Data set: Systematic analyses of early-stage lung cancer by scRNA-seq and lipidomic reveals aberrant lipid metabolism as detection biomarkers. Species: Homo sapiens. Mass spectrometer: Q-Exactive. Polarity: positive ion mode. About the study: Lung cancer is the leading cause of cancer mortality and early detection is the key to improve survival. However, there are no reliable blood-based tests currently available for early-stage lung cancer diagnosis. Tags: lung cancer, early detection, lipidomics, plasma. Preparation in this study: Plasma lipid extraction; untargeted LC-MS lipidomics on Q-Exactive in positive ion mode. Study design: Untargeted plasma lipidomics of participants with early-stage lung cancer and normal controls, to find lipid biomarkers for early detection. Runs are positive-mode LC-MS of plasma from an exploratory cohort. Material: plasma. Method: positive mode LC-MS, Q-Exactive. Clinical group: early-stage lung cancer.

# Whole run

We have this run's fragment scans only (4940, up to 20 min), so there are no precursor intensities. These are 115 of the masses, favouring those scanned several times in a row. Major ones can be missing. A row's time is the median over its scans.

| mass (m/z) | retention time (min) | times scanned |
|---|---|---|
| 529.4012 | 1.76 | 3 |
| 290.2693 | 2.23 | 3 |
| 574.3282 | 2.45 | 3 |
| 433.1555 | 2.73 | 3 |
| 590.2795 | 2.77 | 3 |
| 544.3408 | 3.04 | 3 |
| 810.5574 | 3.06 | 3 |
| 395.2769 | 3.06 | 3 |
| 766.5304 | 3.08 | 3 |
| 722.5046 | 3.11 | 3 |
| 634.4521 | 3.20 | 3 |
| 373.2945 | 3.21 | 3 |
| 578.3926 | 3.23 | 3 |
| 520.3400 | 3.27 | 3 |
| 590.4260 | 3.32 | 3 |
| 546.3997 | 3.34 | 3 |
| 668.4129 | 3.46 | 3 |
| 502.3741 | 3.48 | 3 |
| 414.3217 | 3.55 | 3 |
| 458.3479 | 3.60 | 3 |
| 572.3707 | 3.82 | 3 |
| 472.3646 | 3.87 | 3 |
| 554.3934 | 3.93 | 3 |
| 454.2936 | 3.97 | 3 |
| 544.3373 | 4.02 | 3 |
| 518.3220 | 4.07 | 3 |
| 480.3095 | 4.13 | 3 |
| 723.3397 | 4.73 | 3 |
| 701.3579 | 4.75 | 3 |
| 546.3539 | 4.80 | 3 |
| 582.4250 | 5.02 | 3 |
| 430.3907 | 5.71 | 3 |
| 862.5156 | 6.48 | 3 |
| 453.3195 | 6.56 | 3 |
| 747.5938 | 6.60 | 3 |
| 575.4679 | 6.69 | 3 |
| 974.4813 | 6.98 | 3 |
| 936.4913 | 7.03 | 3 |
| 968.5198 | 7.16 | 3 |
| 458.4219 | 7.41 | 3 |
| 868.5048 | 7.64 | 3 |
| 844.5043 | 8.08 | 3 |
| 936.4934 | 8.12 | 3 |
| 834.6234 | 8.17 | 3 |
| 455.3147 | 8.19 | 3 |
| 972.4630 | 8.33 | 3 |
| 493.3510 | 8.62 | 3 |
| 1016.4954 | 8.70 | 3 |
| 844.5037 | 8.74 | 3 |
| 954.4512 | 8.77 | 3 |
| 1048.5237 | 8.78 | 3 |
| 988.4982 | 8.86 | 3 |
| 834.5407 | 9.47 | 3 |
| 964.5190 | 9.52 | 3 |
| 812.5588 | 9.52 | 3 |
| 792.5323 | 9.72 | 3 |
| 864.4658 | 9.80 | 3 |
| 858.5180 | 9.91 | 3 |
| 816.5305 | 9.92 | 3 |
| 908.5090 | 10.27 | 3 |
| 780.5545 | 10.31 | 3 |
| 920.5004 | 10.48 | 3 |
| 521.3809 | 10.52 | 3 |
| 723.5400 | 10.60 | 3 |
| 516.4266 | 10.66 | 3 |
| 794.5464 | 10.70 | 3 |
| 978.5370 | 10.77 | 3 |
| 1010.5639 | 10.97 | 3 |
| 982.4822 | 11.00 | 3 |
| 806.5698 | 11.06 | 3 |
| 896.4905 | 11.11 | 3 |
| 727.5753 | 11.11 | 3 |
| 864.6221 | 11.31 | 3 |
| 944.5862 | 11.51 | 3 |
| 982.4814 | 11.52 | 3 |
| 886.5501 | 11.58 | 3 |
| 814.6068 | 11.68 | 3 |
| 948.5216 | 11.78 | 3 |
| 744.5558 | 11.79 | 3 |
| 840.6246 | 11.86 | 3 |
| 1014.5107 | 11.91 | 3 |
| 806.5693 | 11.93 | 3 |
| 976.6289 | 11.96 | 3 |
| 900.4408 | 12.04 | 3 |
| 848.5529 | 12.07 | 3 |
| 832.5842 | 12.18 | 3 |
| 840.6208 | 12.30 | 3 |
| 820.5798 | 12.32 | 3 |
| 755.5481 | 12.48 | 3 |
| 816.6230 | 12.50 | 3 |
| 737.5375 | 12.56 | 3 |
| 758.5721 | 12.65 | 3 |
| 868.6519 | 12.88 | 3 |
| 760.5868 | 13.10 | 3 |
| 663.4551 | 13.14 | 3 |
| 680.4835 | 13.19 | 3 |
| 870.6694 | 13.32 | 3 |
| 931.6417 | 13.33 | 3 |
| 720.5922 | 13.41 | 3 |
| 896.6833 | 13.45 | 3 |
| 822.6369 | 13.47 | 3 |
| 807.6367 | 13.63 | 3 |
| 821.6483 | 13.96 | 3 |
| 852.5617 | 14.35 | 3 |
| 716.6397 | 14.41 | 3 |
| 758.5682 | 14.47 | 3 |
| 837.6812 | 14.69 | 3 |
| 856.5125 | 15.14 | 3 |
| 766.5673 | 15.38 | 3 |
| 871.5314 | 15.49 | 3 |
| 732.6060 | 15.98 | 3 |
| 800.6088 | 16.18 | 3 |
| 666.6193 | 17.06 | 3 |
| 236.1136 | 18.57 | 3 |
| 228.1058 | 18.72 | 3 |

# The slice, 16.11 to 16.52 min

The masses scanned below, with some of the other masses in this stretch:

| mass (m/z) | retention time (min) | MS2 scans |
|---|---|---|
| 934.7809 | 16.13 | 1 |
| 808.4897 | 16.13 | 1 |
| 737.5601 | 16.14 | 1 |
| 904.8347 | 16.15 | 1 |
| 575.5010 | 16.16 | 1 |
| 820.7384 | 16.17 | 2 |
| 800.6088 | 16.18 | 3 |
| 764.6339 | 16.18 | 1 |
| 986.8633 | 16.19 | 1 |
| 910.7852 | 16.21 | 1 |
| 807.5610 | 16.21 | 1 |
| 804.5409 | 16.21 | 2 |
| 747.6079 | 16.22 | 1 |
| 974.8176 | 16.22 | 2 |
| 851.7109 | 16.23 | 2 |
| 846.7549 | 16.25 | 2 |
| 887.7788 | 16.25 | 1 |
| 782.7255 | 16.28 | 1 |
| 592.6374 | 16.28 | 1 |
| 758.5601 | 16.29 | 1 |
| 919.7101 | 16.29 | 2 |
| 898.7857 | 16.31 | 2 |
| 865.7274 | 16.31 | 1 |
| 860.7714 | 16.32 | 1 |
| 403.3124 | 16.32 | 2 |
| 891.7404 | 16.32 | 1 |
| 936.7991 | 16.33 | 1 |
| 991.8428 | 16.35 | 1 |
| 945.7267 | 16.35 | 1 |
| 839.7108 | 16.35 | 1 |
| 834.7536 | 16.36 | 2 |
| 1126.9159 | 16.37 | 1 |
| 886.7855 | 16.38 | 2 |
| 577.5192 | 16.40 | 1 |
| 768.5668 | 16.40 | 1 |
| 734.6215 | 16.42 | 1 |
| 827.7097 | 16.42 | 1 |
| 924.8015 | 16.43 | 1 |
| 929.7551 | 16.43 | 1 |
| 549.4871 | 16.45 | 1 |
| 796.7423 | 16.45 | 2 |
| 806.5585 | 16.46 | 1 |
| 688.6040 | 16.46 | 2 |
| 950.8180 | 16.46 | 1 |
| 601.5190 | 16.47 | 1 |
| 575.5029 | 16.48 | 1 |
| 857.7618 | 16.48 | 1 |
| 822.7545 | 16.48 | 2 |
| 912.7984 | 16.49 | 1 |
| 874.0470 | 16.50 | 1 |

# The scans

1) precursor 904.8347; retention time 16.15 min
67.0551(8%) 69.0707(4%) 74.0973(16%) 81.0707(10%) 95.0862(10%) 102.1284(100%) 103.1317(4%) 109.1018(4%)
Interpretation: Ion formula probably C57H110NO6+. Estimated probability 0.86.
Peak assignments: 109.1018 C8H13+; 95.0862 C7H11+; 81.0707 C6H9+; 67.0551 C5H7+

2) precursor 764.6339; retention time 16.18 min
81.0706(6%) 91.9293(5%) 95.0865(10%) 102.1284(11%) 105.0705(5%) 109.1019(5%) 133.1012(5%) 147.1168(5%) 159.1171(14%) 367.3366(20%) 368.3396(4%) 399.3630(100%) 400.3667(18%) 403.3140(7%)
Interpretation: Fragments with one fitting formula: 105.0705 C8H9+, 102.1284 C6H16N+, 95.0865 C7H11+, 81.0706 C6H9+.

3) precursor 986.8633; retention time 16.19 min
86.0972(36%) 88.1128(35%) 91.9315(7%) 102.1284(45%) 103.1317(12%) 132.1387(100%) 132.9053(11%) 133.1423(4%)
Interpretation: Fragments with one fitting formula: 132.1387 C7H18NO+, 102.1284 C6H16N+, 88.1128 C5H14N+, 86.0972 C5H12N+. Often a marker: 86.0972 (leucine or isoleucine immonium); isomers are possible.

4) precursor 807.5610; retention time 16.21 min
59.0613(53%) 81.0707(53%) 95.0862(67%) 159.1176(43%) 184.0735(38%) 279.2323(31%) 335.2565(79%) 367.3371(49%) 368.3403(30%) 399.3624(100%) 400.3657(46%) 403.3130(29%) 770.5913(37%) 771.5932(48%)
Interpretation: Fragments with one fitting formula: 159.1176 C12H15+, 95.0862 C7H11+, 81.0707 C6H9+, 59.0613 C2H7N2+.

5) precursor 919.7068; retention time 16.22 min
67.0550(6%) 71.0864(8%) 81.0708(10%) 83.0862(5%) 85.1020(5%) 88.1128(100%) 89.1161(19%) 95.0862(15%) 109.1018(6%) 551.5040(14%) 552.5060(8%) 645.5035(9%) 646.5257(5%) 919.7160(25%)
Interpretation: Fragments with one fitting formula: 109.1018 C8H13+, 95.0862 C7H11+, 88.1128 C5H14N+, 83.0862 C6H11+, 81.0708 C6H9+, 71.0864 C5H11+, 67.0550 C5H7+.

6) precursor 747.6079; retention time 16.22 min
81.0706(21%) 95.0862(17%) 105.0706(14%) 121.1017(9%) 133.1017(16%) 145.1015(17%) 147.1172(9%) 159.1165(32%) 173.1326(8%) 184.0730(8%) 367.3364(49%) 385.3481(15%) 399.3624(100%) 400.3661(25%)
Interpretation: Fragments with one fitting formula: 147.1172 C11H15+, 145.1015 C11H13+, 133.1017 C10H13+, 121.1017 C9H13+, 105.0706 C8H9+, 95.0862 C7H11+, 81.0706 C6H9+.

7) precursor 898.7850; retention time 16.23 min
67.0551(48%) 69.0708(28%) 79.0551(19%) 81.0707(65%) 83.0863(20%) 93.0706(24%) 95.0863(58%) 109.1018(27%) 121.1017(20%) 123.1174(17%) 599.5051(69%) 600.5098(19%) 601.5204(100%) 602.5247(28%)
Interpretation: Level 3: TG 54:5 | C57H100O6 | [M+NH4]+. Only the total of carbons and double bonds is known.
Peak assignments: 601.5204 C39H69O4+; 599.5051 C39H67O4+; 123.1174 C9H15+; 121.1017 C9H13+; 109.1018 C8H13+; 95.0863 C7H11+; 93.0706 C7H9+; 83.0863 C6H11+; 81.0707 C6H9+; 79.0551 C6H7+; 69.0708 C5H9+; 67.0551 C5H7+

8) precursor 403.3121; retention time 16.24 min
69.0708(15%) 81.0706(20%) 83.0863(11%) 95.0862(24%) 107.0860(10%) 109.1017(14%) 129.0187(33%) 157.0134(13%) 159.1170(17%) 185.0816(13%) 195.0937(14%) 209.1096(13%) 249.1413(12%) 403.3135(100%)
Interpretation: Fragments with one fitting formula: 109.1017 C8H13+, 107.0860 C8H11+, 95.0862 C7H11+, 83.0863 C6H11+, 81.0706 C6H9+, 69.0708 C5H9+.

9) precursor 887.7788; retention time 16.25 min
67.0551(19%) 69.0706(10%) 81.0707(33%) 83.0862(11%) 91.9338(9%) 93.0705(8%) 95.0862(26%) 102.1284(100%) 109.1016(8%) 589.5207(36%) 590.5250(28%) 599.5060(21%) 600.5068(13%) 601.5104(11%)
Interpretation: Ion formula probably C55H103N2O6+. Another ion of the same compound would help confirm this. Estimated probability 0.61.
Peak assignments: 601.5104 C38H67NO4+•; 109.1016 C8H13+; 102.1284 C6H16N+; 95.0862 C7H11+; 93.0705 C7H9+; 83.0862 C6H11+; 81.0707 C6H9+; 69.0706 C5H9+; 67.0551 C5H7+

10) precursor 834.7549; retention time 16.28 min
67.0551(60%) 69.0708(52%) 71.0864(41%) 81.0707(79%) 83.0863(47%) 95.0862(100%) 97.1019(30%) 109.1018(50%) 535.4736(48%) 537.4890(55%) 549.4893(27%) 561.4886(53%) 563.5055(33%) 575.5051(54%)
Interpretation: [M+NH4]+ of TG 49:2, C52H96O6 (rule-based lipid annotation).
Peak assignments: 575.5051 C37H67O4+; 563.5055 C36H67O4+; 561.4886 C36H65O4+; 549.4893 C35H65O4+; 537.4890 C34H65O4+; 535.4736 C34H63O4+; 109.1018 C8H13+; 97.1019 C7H13+; 95.0862 C7H11+; 83.0863 C6H11+; 81.0707 C6H9+; 71.0864 C5H11+; 69.0708 C5H9+; 67.0551 C5H7+

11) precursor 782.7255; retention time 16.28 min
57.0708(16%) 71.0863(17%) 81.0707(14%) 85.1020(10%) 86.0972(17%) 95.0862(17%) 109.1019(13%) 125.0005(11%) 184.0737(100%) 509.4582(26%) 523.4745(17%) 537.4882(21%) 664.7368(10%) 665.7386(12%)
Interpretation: Fragments with one fitting formula: 109.1019 C8H13+, 95.0862 C7H11+, 86.0972 C5H12N+, 85.1020 C6H13+, 81.0707 C6H9+, 71.0863 C5H11+, 57.0708 C4H9+.

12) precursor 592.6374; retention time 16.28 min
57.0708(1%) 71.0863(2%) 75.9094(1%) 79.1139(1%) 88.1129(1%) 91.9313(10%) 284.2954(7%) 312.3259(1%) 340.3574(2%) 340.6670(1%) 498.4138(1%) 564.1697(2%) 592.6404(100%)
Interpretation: Ion formula probably C40H82NO+.

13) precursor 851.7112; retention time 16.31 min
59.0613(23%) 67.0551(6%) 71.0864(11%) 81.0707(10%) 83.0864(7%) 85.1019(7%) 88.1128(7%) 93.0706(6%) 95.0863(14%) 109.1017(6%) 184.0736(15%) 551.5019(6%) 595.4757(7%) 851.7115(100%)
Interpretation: Fragments with one fitting formula: 109.1017 C8H13+, 95.0863 C7H11+, 93.0706 C7H9+, 88.1128 C5H14N+, 85.1019 C6H13+, 83.0864 C6H11+, 81.0707 C6H9+, 71.0864 C5H11+, 67.0551 C5H7+, 59.0613 C2H7N2+.

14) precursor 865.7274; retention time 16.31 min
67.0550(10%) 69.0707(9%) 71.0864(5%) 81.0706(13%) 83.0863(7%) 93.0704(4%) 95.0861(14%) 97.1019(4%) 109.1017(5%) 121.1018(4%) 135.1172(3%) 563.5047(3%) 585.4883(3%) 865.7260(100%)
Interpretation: Likely formula C54H98O6 ([M+Na]+, ion C54H98NaO6+). Estimated probability 0.93. Class: Glycerolipids.
Peak assignments: 865.7260 precursor; 135.1172 C10H15+; 121.1018 C9H13+; 109.1017 C8H13+; 97.1019 C7H13+; 95.0861 C7H11+; 93.0704 C7H9+; 83.0863 C6H11+; 81.0706 C6H9+; 71.0864 C5H11+; 69.0707 C5H9+; 67.0550 C5H7+

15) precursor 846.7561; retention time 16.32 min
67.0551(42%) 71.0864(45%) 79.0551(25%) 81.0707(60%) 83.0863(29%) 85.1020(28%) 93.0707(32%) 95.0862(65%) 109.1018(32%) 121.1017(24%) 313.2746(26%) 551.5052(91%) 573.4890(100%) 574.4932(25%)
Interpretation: [M+NH4]+ of TG 50:3, C53H96O6 (rule-based lipid annotation).
Peak assignments: 573.4890 C37H65O4+; 551.5052 C35H67O4+; 313.2746 C19H37O3+; 121.1017 C9H13+; 109.1018 C8H13+; 95.0862 C7H11+; 93.0707 C7H9+; 85.1020 C6H13+; 83.0863 C6H11+; 81.0707 C6H9+; 79.0551 C6H7+; 71.0864 C5H11+; 67.0551 C5H7+

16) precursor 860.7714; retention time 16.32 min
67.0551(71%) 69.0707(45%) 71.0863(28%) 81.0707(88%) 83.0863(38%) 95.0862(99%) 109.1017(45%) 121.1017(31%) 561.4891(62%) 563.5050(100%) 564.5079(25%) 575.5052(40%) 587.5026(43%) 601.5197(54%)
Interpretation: Elutes with scan 14, and together they fit one molecule, C54H98O6, as [M+Na]+ there and [M+NH4]+ here. Level 3: TG 51:3 | C54H98O6 | [M+NH4]+.
Peak assignments: 601.5197 C39H69O4+; 587.5026 C38H67O4+; 575.5052 C37H67O4+; 563.5050 C36H67O4+; 561.4891 C36H65O4+; 121.1017 C9H13+; 109.1017 C8H13+; 95.0862 C7H11+; 83.0863 C6H11+; 81.0707 C6H9+; 71.0863 C5H11+; 69.0707 C5H9+; 67.0551 C5H7+

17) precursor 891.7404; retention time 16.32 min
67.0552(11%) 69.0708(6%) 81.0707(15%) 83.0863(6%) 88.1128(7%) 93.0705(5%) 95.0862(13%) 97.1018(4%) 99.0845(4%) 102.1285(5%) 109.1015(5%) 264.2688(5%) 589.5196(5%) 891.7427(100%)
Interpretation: Ion formula probably C56H100NaO6+.
Peak assignments: 891.7427 precursor; 109.1015 C8H13+; 97.1018 C7H13+; 95.0862 C7H11+; 93.0705 C7H9+; 83.0863 C6H11+; 81.0707 C6H9+; 69.0708 C5H9+; 67.0552 C5H7+

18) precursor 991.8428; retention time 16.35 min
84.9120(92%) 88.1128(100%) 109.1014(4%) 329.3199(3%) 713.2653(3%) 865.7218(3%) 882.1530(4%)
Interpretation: Ion formula probably C63H111N2O6+. Another ion of the same compound would help confirm this. Estimated probability 0.86.
Peak assignments: 88.1128 C5H14N+

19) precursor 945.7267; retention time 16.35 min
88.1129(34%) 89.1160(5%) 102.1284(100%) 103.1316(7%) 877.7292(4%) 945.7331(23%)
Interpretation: Ion formula probably C59H102KO6+. Another ion of the same compound would help confirm this. Much of the strong signal is not assigned to this ion.

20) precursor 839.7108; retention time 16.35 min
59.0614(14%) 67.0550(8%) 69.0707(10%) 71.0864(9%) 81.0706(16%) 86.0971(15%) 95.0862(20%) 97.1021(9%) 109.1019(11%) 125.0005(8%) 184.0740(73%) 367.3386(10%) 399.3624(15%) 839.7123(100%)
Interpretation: Comes out with scan 10, and together they fit one molecule, C52H96O6, as [M+NH4]+ there and [M+Na]+ here. Going by this scan only: Fragments with one fitting formula: 109.1019 C8H13+, 97.1021 C7H13+, 95.0862 C7H11+, 86.0971 C5H12N+, 81.0706 C6H9+, 71.0864 C5H11+, 69.0707 C5H9+, 67.0550 C5H7+, 59.0614 C2H7N2+.

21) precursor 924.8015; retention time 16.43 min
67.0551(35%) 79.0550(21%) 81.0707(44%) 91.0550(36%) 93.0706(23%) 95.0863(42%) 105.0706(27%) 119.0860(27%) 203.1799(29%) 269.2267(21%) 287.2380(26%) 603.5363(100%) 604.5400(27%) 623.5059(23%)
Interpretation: Lipid: TG 56:6 (C59H102O6, [M+NH4]+).
Peak assignments: 623.5059 C41H67O4+; 603.5363 C39H71O4+; 287.2380 C20H31O+; 269.2267 C20H29+; 203.1799 C15H23+; 119.0860 C9H11+; 105.0706 C8H9+; 95.0863 C7H11+; 93.0706 C7H9+; 91.0550 C7H7+; 81.0707 C6H9+; 79.0550 C6H7+; 67.0551 C5H7+

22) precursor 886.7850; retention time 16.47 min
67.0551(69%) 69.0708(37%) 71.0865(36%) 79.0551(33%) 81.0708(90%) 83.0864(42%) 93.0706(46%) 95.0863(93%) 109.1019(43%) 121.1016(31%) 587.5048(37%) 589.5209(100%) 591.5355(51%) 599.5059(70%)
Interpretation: triacylglycerol; TG 53:4; C56H100O6; [M+NH4]+.
Peak assignments: 599.5059 C39H67O4+; 591.5355 C38H71O4+; 589.5209 C38H69O4+; 587.5048 C38H67O4+; 121.1016 C9H13+; 109.1019 C8H13+; 95.0863 C7H11+; 93.0706 C7H9+; 83.0864 C6H11+; 81.0708 C6H9+; 79.0551 C6H7+; 71.0865 C5H11+; 69.0708 C5H9+; 67.0551 C5H7+

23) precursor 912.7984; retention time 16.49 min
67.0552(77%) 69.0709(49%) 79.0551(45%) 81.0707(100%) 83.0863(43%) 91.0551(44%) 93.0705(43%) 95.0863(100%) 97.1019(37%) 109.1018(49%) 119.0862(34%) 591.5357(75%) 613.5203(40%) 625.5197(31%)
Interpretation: [M+NH4]+ of TG 55:5, C58H102O6 (rule-based lipid annotation).
Peak assignments: 625.5197 C41H69O4+; 613.5203 C40H69O4+; 591.5357 C38H71O4+; 119.0862 C9H11+; 109.1018 C8H13+; 97.1019 C7H13+; 95.0863 C7H11+; 93.0705 C7H9+; 91.0551 C7H7+; 83.0863 C6H11+; 81.0707 C6H9+; 79.0551 C6H7+; 69.0709 C5H9+; 67.0552 C5H7+

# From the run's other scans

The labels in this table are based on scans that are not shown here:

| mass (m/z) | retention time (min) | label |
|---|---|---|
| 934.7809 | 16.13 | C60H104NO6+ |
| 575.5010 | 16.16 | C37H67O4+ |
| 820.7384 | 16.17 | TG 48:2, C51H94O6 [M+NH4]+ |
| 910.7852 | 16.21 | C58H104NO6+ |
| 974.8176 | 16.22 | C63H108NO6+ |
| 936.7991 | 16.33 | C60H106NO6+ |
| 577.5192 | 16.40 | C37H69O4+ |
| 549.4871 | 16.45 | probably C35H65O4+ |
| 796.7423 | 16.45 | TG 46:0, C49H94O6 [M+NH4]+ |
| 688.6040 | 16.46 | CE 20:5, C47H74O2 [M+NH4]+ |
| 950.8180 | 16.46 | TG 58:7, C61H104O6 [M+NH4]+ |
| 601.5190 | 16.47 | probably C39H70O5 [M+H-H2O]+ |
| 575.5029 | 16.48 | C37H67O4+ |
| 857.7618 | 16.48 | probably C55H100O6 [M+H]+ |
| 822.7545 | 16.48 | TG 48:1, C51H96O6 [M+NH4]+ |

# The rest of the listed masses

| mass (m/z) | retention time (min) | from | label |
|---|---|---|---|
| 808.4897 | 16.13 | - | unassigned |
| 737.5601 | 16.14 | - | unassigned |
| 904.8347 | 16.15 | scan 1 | tentatively C57H110NO6+ |
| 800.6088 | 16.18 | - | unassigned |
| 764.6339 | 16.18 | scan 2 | unassigned |
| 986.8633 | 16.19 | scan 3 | unassigned |
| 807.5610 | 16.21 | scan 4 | unassigned |
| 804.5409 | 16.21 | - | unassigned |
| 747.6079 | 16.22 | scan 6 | unassigned |
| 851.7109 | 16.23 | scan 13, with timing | probably [M+Na]+ of the molecule that gives 846.7549 (TG 50:3) |
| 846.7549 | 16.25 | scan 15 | TG 50:3, C53H96O6 [M+NH4]+ |
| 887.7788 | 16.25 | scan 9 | tentatively C55H103N2O6+ |
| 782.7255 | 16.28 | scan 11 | unassigned |
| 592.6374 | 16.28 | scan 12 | tentatively C40H82NO+ |
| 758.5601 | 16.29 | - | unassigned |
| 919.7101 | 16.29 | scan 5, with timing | probably [M+K]+ of the molecule that gives 898.7857 (TG 54:5) |
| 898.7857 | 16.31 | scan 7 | TG 54:5, C57H100O6 [M+NH4]+ |
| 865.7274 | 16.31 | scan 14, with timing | probably [M+Na]+ of the molecule that gives 860.7714 (TG 51:3) |
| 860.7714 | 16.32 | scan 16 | TG 51:3, C54H98O6 [M+NH4]+ |
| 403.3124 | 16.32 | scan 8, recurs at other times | unassigned (perhaps background, or a peak's tail) |
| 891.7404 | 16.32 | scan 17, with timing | probably [M+Na]+ of the molecule that gives 886.7855 (TG 53:4) |
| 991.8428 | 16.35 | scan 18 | tentatively C63H111N2O6+ |
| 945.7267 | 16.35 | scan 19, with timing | probably [M+K]+ of the molecule that gives 924.8015 (TG 56:6) |
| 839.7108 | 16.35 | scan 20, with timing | probably [M+Na]+ of the molecule that gives 834.7536 (TG 49:2) |
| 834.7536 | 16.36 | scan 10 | TG 49:2, C52H96O6 [M+NH4]+ |
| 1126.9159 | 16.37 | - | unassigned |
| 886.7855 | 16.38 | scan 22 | TG 53:4, C56H100O6 [M+NH4]+ |
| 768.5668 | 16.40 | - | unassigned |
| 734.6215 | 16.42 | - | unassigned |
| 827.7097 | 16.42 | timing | probably [M+Na]+ of the molecule that gives 822.7545 (TG 48:1) |
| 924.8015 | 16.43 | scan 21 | TG 56:6, C59H102O6 [M+NH4]+ |
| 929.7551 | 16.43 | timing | probably [M+Na]+ of the molecule that gives 924.8015 (TG 56:6) |
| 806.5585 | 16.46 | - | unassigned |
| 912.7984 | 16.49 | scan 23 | TG 55:5, C58H102O6 [M+NH4]+ |
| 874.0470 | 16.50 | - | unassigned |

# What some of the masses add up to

- At 16.25 min, 2 masses probably come from one molecule, TG 50:3 (C53H96O6): 846.7549 [M+NH4]+ and 851.7109 [M+Na]+.
- At 16.31 min, 2 masses probably come from one molecule, TG 54:5 (C57H100O6): 898.7857 [M+NH4]+ and 919.7101 [M+K]+.
- At 16.32 min, 2 masses probably come from one molecule, TG 51:3 (C54H98O6): 860.7714 [M+NH4]+ and 865.7274 [M+Na]+.
- At 16.36 min, 2 masses probably come from one molecule, TG 49:2 (C52H96O6): 834.7536 [M+NH4]+ and 839.7108 [M+Na]+.
- At 16.38 min, 2 masses probably come from one molecule, TG 53:4 (C56H100O6): 886.7855 [M+NH4]+ and 891.7404 [M+Na]+.
- At 16.43 min, 3 masses probably come from one molecule, TG 56:6 (C59H102O6): 924.8015 [M+NH4]+, 929.7551 [M+Na]+ and 945.7267 [M+K]+.
- At 16.48 min, 2 masses probably come from one molecule, TG 48:1 (C51H96O6): 822.7545 [M+NH4]+ and 827.7097 [M+Na]+.